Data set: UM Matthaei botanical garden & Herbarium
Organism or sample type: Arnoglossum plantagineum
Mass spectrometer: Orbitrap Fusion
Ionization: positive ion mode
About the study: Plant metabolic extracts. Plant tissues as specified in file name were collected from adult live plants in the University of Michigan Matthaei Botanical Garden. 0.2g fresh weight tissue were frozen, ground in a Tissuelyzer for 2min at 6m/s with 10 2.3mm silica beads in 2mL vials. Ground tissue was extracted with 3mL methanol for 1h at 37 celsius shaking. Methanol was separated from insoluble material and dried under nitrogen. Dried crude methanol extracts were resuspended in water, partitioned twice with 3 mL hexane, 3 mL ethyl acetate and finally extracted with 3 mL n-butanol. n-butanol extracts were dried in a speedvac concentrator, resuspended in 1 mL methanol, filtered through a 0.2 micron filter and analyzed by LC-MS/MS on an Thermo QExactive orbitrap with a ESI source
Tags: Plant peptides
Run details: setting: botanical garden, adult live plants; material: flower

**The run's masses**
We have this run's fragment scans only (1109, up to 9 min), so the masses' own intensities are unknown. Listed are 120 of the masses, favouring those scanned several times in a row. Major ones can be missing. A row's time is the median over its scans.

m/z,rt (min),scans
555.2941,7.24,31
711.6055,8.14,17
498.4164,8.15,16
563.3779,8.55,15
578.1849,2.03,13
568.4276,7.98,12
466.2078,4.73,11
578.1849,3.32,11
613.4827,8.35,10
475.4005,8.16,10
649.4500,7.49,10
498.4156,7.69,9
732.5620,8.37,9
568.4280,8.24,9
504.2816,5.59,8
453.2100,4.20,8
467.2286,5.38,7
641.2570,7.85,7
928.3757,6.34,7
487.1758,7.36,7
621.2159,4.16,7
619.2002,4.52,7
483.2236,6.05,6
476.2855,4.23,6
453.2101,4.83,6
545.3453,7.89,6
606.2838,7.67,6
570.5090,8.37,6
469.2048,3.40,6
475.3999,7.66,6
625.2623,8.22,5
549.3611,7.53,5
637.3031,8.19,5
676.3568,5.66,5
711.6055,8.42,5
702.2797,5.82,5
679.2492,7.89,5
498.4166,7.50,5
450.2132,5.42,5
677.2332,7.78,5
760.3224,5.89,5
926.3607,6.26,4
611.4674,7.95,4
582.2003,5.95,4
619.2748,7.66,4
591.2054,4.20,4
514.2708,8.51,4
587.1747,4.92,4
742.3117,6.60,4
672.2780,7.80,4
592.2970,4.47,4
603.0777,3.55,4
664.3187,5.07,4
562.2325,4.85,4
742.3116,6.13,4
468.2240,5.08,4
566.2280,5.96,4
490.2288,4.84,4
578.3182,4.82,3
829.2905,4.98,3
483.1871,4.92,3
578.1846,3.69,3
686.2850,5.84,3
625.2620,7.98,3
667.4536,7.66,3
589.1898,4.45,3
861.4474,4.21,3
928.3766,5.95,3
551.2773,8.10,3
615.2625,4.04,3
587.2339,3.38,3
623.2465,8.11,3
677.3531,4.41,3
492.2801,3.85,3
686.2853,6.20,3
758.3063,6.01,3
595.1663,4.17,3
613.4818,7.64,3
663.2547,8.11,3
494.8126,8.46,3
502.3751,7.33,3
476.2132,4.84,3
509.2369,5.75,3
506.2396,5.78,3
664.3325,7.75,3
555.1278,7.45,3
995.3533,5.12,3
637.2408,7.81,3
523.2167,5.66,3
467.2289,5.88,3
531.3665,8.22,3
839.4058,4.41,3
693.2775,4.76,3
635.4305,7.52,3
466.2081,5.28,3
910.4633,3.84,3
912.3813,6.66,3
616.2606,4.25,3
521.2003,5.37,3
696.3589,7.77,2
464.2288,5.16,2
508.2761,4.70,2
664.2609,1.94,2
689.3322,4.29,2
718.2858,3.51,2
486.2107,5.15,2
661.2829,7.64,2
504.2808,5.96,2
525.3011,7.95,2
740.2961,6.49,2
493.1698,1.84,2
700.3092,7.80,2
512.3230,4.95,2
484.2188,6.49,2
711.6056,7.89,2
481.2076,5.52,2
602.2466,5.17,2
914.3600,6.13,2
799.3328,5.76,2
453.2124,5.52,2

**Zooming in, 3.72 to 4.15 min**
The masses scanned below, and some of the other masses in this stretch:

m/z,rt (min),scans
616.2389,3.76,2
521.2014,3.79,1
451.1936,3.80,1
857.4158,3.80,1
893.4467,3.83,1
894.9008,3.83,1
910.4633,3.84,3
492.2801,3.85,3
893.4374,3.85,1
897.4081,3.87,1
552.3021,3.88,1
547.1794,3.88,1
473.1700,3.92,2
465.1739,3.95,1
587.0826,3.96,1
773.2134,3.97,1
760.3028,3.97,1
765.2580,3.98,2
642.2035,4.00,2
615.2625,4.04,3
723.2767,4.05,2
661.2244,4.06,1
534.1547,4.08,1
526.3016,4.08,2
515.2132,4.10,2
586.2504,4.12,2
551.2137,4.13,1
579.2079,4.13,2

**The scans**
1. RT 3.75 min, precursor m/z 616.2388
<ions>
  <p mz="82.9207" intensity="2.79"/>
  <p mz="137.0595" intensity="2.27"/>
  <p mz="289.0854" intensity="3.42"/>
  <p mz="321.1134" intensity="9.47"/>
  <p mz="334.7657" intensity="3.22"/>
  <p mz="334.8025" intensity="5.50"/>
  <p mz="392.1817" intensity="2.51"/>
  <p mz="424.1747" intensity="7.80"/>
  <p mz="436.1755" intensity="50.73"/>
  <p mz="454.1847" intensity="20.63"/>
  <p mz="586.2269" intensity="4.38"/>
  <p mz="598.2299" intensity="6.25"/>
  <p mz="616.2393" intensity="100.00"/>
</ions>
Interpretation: Best ion formula, uncertain: C31H38NO12+.
Peak assignments:
- 137.0595 C8H9O2+
- 289.0854 C19H13O3+
- 321.1134 C20H17O4+
- 424.1747 C24H26NO6+
- 436.1755 C25H26NO6+
- 454.1847 C25H28NO7+
- 586.2269 C30H36NO11+
- 598.2299 C31H36NO11+
- 616.2393 C31H38NO12+ (precursor)

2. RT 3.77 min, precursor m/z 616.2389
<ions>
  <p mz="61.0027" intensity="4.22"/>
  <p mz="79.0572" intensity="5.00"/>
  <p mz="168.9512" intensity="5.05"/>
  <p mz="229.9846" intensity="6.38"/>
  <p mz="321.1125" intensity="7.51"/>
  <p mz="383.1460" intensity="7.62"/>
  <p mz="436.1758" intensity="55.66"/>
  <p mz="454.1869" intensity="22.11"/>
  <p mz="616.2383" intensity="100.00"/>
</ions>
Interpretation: Best ion formula, uncertain: C31H38NO12+.
Peak assignments:
- 321.1125 C20H17O4+
- 436.1758 C25H26NO6+
- 454.1869 C25H28NO7+
- 616.2383 C31H38NO12+ (precursor)

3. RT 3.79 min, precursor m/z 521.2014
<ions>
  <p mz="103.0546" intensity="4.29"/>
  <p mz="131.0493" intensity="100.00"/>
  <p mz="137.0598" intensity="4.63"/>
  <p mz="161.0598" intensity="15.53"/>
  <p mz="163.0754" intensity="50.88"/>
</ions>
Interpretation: Composition C26H33O11+; not identified further.
Peak assignments:
- 103.0546 C8H7+
- 131.0493 C9H7O+
- 137.0598 C8H9O2+
- 161.0598 C10H9O2+
- 163.0754 C10H11O2+

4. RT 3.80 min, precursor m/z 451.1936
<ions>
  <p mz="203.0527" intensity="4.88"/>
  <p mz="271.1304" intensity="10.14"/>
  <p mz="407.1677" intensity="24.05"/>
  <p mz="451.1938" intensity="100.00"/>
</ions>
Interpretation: Composition C21H32NaO9+; not identified further. Likely class: Prenol lipids.
Candidates for C21H32O9 [M+Na]+, with the chance of each:
- CC1=CC2(OC3OC(CO)C(O)C(O)C3O)CC(C)(CO)C(=O)C2C(C)(O)C12CC2 0.15
- CC1=CCC(OC2OC(CO)C(O)C(O)C2O)C(C)=CC2OC(=O)C(C)C2C(O)C1 0.06
- not listed 0.79
Peak assignments:
- 203.0527 C6H12NaO6+
- 271.1304 C15H20NaO3+
- 407.1677 C19H28NaO8+
- 451.1938 C21H32NaO9+ (precursor)

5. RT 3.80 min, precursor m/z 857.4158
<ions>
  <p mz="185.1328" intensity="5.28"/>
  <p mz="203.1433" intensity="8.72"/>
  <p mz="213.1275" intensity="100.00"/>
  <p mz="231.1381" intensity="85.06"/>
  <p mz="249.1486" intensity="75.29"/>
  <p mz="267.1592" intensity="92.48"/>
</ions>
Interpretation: Composition C42H65O18+; not identified further.
Peak assignments:
- 185.1328 C14H17+
- 203.1433 C14H19O+
- 213.1275 C15H17O+
- 231.1381 C15H19O2+
- 249.1486 C15H21O3+
- 267.1592 C15H23O4+

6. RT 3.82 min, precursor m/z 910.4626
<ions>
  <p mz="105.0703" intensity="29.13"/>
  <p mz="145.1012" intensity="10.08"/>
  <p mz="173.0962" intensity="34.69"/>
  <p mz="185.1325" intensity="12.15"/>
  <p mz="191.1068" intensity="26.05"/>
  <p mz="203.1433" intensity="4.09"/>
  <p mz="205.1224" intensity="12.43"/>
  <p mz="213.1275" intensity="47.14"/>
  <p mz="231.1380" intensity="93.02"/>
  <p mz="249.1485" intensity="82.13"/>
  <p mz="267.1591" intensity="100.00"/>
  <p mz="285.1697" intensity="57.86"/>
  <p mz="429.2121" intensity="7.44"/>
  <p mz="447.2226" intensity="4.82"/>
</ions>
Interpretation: Best ion formula, uncertain: C42H72NO20+. This ion alone may not settle the call.
Peak assignments:
- 105.0703 C8H9+
- 145.1012 C11H13+
- 173.0962 C12H13O+
- 185.1325 C14H17+
- 191.1068 C12H15O2+
- 203.1433 C14H19O+
- 205.1224 C13H17O2+
- 213.1275 C15H17O+
- 231.1380 C15H19O2+
- 249.1485 C15H21O3+
- 267.1591 C15H23O4+
- 285.1697 C15H25O5+
- 429.2121 C21H33O9+
- 447.2226 C21H35O10+

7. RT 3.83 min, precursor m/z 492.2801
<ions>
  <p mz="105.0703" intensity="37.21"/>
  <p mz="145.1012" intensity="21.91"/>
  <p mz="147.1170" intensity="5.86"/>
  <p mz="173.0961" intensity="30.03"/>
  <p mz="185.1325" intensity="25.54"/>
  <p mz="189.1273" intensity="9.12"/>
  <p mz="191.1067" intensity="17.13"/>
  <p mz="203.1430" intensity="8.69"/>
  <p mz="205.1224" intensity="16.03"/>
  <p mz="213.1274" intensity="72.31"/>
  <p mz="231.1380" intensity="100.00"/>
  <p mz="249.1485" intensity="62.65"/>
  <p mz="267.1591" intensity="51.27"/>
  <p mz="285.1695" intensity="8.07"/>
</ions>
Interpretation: Best ion formula, uncertain: C23H42NO10+.
Peak assignments:
- 105.0703 C8H9+
- 145.1012 C11H13+
- 147.1170 C11H15+
- 173.0961 C12H13O+
- 185.1325 C14H17+
- 189.1273 C13H17O+
- 191.1067 C12H15O2+
- 203.1430 C14H19O+
- 205.1224 C13H17O2+
- 213.1274 C15H17O+
- 231.1380 C15H19O2+
- 249.1485 C15H21O3+
- 267.1591 C15H23O4+
- 285.1695 C15H25O5+

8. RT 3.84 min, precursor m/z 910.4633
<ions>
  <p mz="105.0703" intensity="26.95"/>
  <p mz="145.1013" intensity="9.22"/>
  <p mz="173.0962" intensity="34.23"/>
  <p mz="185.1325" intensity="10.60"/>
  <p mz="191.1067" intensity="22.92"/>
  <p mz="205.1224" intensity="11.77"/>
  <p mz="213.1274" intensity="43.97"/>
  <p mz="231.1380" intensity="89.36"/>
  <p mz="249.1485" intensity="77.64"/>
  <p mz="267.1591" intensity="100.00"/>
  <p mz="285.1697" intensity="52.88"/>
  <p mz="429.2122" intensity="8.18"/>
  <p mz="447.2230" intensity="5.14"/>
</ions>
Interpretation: Best ion formula, uncertain: C42H72NO20+. This ion alone may not settle the call.
Peak assignments:
- 105.0703 C8H9+
- 145.1013 C11H13+
- 173.0962 C12H13O+
- 185.1325 C14H17+
- 191.1067 C12H15O2+
- 205.1224 C13H17O2+
- 213.1274 C15H17O+
- 231.1380 C15H19O2+
- 249.1485 C15H21O3+
- 267.1591 C15H23O4+
- 285.1697 C15H25O5+
- 429.2122 C21H33O9+
- 447.2230 C21H35O10+

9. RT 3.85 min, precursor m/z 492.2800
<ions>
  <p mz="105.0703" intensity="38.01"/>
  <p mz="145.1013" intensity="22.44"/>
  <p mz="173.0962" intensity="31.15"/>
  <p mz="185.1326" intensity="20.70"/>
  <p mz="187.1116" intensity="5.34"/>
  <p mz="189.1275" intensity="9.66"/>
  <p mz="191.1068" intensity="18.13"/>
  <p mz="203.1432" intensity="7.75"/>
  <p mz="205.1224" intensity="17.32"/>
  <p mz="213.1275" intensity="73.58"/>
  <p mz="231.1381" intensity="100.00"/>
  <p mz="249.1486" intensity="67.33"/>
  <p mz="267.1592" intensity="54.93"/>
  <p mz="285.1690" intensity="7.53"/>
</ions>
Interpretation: Best ion formula, uncertain: C23H42NO10+.
Peak assignments:
- 105.0703 C8H9+
- 145.1013 C11H13+
- 173.0962 C12H13O+
- 185.1326 C14H17+
- 187.1116 C13H15O+
- 189.1275 C13H17O+
- 191.1068 C12H15O2+
- 203.1432 C14H19O+
- 205.1224 C13H17O2+
- 213.1275 C15H17O+
- 231.1381 C15H19O2+
- 249.1486 C15H21O3+
- 267.1592 C15H23O4+
- 285.1690 C15H25O5+

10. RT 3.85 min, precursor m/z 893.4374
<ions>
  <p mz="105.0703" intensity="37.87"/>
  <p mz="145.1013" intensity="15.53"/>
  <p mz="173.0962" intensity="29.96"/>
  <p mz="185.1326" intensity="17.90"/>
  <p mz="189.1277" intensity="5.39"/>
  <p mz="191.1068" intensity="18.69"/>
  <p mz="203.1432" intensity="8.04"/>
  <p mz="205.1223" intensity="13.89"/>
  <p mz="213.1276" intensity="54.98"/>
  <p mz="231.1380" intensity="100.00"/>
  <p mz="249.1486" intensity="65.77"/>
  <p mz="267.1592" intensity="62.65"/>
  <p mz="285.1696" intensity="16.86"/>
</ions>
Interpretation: Best ion formula, uncertain: C42H69O20+. Likely class: Prenol lipids.
Peak assignments:
- 105.0703 C8H9+
- 145.1013 C11H13+
- 173.0962 C12H13O+
- 185.1326 C14H17+
- 189.1277 C13H17O+
- 191.1068 C12H15O2+
- 203.1432 C14H19O+
- 205.1223 C13H17O2+
- 213.1276 C15H17O+
- 231.1380 C15H19O2+
- 249.1486 C15H21O3+
- 267.1592 C15H23O4+
- 285.1696 C15H25O5+

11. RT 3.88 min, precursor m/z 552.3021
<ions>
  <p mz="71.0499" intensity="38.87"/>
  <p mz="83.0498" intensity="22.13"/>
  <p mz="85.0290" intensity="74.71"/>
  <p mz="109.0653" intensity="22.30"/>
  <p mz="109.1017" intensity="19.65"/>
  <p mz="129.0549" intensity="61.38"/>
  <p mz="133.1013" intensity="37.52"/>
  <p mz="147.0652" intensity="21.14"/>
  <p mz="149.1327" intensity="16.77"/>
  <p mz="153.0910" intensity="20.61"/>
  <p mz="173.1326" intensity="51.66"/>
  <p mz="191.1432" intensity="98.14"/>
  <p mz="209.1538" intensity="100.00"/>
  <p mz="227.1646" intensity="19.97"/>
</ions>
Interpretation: Level 3: related to the [M+NH4]+ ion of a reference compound, CC(C=CC1(O)C(C)CC(=O)CC1(C)C)OC1OC(COC2OCC(O)C(O)C2O)C(O)C(O)C1O, with +CH2 (+14.0157 Da). That gives C25H42O12 ([M+NH4]+). The scaffold is a hypothesis.
Peak assignments:
- 71.0499 C4H7O+
- 83.0498 C5H7O+
- 85.0290 C4H5O2+
- 109.0653 C7H9O+
- 109.1017 C8H13+
- 129.0549 C6H9O3+
- 133.1013 C10H13+
- 147.0652 C6H11O4+
- 149.1327 C11H17+
- 153.0910 C9H13O2+
- 173.1326 C13H17+
- 191.1432 C13H19O+
- 209.1538 C13H21O2+

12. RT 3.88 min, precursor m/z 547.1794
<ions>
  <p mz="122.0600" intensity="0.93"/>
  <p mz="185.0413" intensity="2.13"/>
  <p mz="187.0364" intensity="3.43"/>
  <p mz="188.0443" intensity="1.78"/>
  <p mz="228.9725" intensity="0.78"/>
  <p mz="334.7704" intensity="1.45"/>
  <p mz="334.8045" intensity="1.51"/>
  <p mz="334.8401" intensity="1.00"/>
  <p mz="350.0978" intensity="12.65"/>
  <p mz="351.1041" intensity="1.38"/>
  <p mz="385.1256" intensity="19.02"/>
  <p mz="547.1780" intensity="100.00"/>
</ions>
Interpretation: Tentatively COc1cc(C(O)C(CO)Oc2ccc(C=CCO)cc2OC2OC(CO)C(O)C(O)C2O)ccc1O or a related isomer (C25H32O12, [M+Na]+).
Candidates for C25H32O12 [M+Na]+, with the chance of each:
- COc1cc(C(O)C(CO)Oc2ccc(C=CCO)cc2OC2OC(CO)C(O)C(O)C2O)ccc1O 0.16
- COc1cc(C(O)C(O)COc2ccc(C=COC3OC(CO)C(O)C(O)C3O)cc2OC)ccc1O 0.09
- not listed 0.75
Peak assignments:
- 185.0413 C6H10NaO5+
- 187.0364 C9H8NaO3+
- 350.0978 C15H19NaO8+•
- 385.1256 C19H22NaO7+
- 547.1780 C25H32NaO12+ (precursor)

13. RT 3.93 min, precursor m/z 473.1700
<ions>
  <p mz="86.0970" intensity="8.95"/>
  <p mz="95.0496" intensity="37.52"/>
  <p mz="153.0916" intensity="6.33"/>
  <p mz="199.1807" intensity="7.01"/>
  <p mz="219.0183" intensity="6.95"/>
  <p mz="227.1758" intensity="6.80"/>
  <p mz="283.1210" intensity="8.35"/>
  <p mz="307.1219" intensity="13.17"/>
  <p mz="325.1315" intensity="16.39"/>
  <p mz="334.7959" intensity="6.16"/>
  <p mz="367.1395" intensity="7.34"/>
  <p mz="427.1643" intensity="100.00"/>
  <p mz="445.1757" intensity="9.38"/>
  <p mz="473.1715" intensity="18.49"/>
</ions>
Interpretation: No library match. Candidate ion formulas, none certain: C19H29N4O8S+, score 0.14. Losses from the precursor: CH2O2 to 427.1643. Low-mass fragments fit 95.0496 C6H7O+, 86.0970 C5H12N+.

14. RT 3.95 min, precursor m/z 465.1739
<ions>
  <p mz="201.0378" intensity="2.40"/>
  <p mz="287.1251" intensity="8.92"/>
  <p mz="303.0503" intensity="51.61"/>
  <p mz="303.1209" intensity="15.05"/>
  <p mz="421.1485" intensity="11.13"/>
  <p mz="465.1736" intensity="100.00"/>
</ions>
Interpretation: Composition C21H30NaO10+; not identified further. A better scan would help confirm this.

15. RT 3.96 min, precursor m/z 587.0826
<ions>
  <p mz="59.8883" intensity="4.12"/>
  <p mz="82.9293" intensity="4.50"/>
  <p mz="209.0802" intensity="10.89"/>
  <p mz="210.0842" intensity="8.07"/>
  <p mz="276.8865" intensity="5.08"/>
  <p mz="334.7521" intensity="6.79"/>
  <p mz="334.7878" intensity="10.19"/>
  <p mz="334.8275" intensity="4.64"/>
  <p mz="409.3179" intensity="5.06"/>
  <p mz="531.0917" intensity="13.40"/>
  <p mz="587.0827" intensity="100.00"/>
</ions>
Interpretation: Best ion formula, uncertain: C30H19O13+.

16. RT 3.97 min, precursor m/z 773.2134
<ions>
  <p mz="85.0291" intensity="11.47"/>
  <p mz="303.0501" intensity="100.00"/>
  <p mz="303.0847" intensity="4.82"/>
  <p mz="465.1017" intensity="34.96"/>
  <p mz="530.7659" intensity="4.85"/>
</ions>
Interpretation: Likely formula C33H40O21 ([M+H]+, ion C33H41O21+). Likely class: Flavonoids.
Candidates for C33H40O21 [M+H]+, with the chance of each:
- CC1OC(OC2C(Oc3c(-c4ccc(O)c(O)c4)oc4cc(OC5OC(CO)C(O)C(O)C5O)cc(O)c4c3=O)OC(CO)C(O)C2O)C(O)C(O)C1O 0.08
- CC1OC(OCC2OC(Oc3c(-c4ccc(O)cc4)oc4cc(O)c(OC5OC(CO)C(O)C(O)C5O)c(O)c4c3=O)C(O)C(O)C2O)C(O)C(O)C1O 0.04
- CC1OC(OCC2OC(Oc3cc(O)c4c(=O)c(OC5OC(CO)C(O)C(O)C5O)c(-c5ccc(O)c(O)c5)oc4c3)C(O)C(O)C2O)C(O)C(O)C1O 0.03
- not listed 0.85
Peak assignments:
- 85.0291 C4H5O2+
- 303.0501 C15H11O7+
- 465.1017 C21H21O12+

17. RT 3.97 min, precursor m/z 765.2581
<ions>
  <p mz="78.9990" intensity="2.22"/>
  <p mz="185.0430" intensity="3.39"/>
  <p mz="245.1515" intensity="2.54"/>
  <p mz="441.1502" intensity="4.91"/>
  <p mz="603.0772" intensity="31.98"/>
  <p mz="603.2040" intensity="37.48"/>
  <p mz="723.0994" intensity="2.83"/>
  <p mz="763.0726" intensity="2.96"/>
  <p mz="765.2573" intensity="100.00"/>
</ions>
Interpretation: Tentatively Eleutheroside E, COc1cc(C2OCC3C(c4cc(OC)c(OC5OC(CO)C(O)C(O)C5O)c(OC)c4)OCC23)cc(OC)c1OC1OC(CO)C(O)C(O)C1O or a related isomer (C34H46O18, [M+Na]+). Likely class: Lignan glycosides.
Peak assignments:
- 185.0430 C6H10NaO5+
- 245.1515 C14H22NaO2+
- 441.1502 C22H26NaO8+
- 603.2040 C28H36NaO13+
- 765.2573 C34H46NaO18+ (precursor)

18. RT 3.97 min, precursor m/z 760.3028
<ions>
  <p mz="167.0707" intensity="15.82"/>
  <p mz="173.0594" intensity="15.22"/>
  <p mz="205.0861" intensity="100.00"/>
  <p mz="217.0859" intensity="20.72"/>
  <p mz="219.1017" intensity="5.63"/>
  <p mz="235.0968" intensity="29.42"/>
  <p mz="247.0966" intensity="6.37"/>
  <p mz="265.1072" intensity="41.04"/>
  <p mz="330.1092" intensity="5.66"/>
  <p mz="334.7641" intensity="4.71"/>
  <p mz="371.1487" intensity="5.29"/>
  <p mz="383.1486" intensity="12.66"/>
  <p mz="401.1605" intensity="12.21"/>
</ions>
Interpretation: Comes out with scan 17, and together they fit one molecule, C34H46O18, as [M+Na]+ there and [M+NH4]+ here. C34H46O18, seen as [M+NH4]+. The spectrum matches Eleutheroside E, COc1cc(C2OCC3C(c4cc(OC)c(OC5OC(CO)C(O)C(O)C5O)c(OC)c4)OCC23)cc(OC)c1OC1OC(CO)C(O)C(O)C1O (MSI level 2). A positional isomer or stereoisomer could give the same spectrum. Class: Lignan glycosides.
Peak assignments:
- 167.0707 C9H11O3+
- 173.0594 C11H9O2+
- 205.0861 C12H13O3+
- 217.0859 C13H13O3+
- 219.1017 C13H15O3+
- 235.0968 C13H15O4+
- 247.0966 C14H15O4+
- 265.1072 C14H17O5+
- 371.1487 C21H23O6+
- 383.1486 C22H23O6+
- 401.1605 C22H25O7+

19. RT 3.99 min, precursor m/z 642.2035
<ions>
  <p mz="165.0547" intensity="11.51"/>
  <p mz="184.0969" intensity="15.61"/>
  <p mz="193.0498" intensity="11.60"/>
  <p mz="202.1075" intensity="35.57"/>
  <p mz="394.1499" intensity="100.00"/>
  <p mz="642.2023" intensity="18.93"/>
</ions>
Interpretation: Best ion formula, uncertain: C28H36NO16+.
Peak assignments:
- 165.0547 C9H9O3+
- 184.0969 C9H14NO3+
- 193.0498 C10H9O4+
- 202.1075 C9H16NO4+
- 394.1499 C19H24NO8+
- 642.2023 C28H36NO16+ (precursor)

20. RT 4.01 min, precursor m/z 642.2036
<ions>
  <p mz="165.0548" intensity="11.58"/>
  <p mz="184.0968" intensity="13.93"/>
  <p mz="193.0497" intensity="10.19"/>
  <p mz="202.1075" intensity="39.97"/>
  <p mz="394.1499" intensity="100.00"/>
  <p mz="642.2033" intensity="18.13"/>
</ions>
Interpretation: Best ion formula, uncertain: C28H36NO16+.
Peak assignments:
- 165.0548 C9H9O3+
- 184.0968 C9H14NO3+
- 193.0497 C10H9O4+
- 202.1075 C9H16NO4+
- 394.1499 C19H24NO8+
- 642.2033 C28H36NO16+ (precursor)

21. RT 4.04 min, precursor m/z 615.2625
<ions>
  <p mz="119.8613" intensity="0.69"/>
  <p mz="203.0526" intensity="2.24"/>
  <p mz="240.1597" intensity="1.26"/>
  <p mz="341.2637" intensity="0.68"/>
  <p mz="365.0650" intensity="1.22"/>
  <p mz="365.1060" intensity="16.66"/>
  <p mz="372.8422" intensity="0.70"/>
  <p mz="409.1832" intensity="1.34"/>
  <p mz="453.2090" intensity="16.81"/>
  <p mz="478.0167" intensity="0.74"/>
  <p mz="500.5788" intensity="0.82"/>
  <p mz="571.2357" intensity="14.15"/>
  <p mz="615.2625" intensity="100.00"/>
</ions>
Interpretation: Likely formula C27H44O14 ([M+Na]+, ion C27H44NaO14+). Likely class: Prenol lipids.
Peak assignments:
- 203.0526 C6H12NaO6+
- 365.1060 C12H22NaO11+
- 409.1832 C19H30NaO8+
- 453.2090 C21H34NaO9+
- 571.2357 C25H40NaO13+
- 615.2625 C27H44NaO14+ (precursor)

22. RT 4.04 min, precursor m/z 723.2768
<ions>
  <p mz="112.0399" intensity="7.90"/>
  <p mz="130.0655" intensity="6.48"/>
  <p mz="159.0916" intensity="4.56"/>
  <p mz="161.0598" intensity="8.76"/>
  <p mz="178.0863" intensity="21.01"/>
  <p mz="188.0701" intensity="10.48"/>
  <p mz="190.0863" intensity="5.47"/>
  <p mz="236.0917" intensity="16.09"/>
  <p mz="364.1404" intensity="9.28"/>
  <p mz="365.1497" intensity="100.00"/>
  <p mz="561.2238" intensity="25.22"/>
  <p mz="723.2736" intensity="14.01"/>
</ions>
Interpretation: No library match. Candidate ion formulas, none certain: C25H47N4O20+, score 0.17. Losses from the precursor: C6H10O5 to 561.2238. Low-mass fragments fit 130.0655 C9H8N+, 112.0399 C5H6NO2+.

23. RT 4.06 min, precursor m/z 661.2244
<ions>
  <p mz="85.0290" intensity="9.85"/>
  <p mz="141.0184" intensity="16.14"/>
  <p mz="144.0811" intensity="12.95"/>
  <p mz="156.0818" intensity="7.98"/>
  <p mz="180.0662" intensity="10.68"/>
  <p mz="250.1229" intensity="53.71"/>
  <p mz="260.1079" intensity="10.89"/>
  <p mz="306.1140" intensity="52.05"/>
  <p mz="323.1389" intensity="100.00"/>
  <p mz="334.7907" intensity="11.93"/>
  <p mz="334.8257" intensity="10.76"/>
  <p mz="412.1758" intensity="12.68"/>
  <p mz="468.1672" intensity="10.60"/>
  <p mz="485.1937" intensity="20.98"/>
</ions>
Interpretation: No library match. Candidate ion formulas, none certain: C31H37N2O14+, score 0.15. Losses from the precursor: C6H8O6 to 485.1937. Low-mass fragments fit 156.0818 C11H10N+, 144.0811 C10H10N+, 85.0290 C4H5O2+.

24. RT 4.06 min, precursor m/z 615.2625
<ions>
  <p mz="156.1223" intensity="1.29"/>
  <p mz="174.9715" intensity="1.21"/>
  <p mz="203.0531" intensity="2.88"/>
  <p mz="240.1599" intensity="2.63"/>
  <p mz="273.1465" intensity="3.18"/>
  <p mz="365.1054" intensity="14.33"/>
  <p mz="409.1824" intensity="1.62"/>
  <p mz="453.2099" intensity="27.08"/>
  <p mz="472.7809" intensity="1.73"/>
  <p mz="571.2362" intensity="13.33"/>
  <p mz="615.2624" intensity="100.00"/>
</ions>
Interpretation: Likely formula C27H44O14 ([M+Na]+, ion C27H44NaO14+). Likely class: Prenol lipids.
Peak assignments:
- 203.0531 C6H12NaO6+
- 273.1465 C15H22NaO3+
- 365.1054 C12H22NaO11+
- 409.1824 C19H30NaO8+
- 453.2099 C21H34NaO9+
- 615.2624 C27H44NaO14+ (precursor)

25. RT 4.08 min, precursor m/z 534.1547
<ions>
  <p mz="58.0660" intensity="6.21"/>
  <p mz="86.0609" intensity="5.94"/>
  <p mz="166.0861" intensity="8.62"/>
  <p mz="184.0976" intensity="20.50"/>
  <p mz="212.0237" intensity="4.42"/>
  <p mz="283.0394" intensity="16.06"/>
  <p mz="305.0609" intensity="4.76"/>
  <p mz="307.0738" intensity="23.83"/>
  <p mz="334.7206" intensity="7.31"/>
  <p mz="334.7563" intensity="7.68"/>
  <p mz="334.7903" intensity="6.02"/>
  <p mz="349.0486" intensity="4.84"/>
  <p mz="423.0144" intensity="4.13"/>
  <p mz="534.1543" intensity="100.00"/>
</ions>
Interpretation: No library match. Formula: undetermined. Low-mass fragments fit 86.0609 C4H8NO+, 58.0660 C3H8N+.

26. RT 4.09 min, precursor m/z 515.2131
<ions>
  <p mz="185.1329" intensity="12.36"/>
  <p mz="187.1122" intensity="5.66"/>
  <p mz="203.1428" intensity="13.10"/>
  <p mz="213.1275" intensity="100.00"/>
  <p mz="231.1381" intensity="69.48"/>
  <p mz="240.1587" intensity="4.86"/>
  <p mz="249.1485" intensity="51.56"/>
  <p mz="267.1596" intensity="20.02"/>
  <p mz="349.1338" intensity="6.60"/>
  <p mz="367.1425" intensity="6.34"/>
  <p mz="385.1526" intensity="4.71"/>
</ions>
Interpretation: Best ion formula, uncertain: C24H35O12+. Likely class: Prenol lipids.
Peak assignments:
- 185.1329 C14H17+
- 187.1122 C13H15O+
- 203.1428 C14H19O+
- 213.1275 C15H17O+
- 231.1381 C15H19O2+
- 249.1485 C15H21O3+
- 267.1596 C15H23O4+
- 349.1338 C11H25O12+

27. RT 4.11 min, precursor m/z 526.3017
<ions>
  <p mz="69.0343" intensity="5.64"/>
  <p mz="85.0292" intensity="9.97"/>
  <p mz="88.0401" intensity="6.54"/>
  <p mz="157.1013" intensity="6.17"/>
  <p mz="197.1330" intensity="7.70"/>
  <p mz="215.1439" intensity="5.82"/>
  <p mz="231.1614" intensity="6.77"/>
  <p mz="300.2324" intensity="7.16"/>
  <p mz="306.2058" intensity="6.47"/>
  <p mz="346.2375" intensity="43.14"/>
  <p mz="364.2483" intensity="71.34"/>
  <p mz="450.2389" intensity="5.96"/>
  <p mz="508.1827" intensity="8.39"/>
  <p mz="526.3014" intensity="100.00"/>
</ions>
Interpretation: Best ion formula, uncertain: C27H44NO9+.
Peak assignments:
- 69.0343 C4H5O+
- 85.0292 C4H5O2+
- 88.0401 C3H6NO2+
- 157.1013 C12H13+
- 197.1330 C15H17+
- 215.1439 C15H19O+
- 300.2324 C20H30NO+
- 306.2058 C18H28NO3+
- 346.2375 C21H32NO3+
- 364.2483 C21H34NO4+
- 526.3014 C27H44NO9+ (precursor)

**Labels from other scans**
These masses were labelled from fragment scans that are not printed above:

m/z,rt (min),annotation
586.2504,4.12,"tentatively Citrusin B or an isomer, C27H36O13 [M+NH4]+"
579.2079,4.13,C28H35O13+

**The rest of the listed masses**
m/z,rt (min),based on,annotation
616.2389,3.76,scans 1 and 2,tentatively C31H38NO12+
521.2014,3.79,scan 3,C26H33O11+
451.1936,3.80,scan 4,C21H32NaO9+
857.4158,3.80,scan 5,C42H65O18+
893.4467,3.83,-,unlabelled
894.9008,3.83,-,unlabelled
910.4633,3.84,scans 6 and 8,tentatively C42H72NO20+
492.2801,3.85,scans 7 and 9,tentatively C23H42NO10+
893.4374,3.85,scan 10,tentatively C42H69O20+
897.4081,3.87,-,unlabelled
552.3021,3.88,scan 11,probably C25H42O12 [M+NH4]+
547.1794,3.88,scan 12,"tentatively COc1cc(C(O)C(CO)Oc2ccc(C=CCO)cc2OC2OC(CO)C(O)C(O)C2O)ccc1O or an isomer, C25H32O12 [M+Na]+"
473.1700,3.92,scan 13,unlabelled
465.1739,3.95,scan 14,probably C21H30NaO10+
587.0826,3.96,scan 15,tentatively C30H19O13+
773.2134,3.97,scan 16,probably C33H40O21 [M+H]+
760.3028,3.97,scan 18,"putatively Eleutheroside E or an isomer, C34H46O18 [M+NH4]+"
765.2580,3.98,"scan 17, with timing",probably [M+Na]+ of the molecule that gives 760.3028 (putatively Eleutheroside E or an isomer)
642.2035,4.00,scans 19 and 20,tentatively C28H36NO16+
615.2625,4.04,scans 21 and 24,probably C27H44O14 [M+Na]+
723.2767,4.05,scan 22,unlabelled
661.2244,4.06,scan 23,unlabelled
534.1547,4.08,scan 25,unlabelled
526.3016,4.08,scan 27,tentatively C27H44NO9+
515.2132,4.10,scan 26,tentatively C24H35O12+
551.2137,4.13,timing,probably [M+H-H2O]+ of the molecule that gives 586.2504 (tentatively Citrusin B or an isomer)

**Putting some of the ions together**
- At 3.97 min, 2 masses probably come from one molecule, putatively Eleutheroside E or an isomer (C34H46O18): 760.3028 [M+NH4]+ and 765.2580 [M+Na]+.
- At 4.12 min, 2 masses probably come from one molecule, tentatively Citrusin B or an isomer (C27H36O13): 586.2504 [M+NH4]+ and 551.2137 [M+H-H2O]+.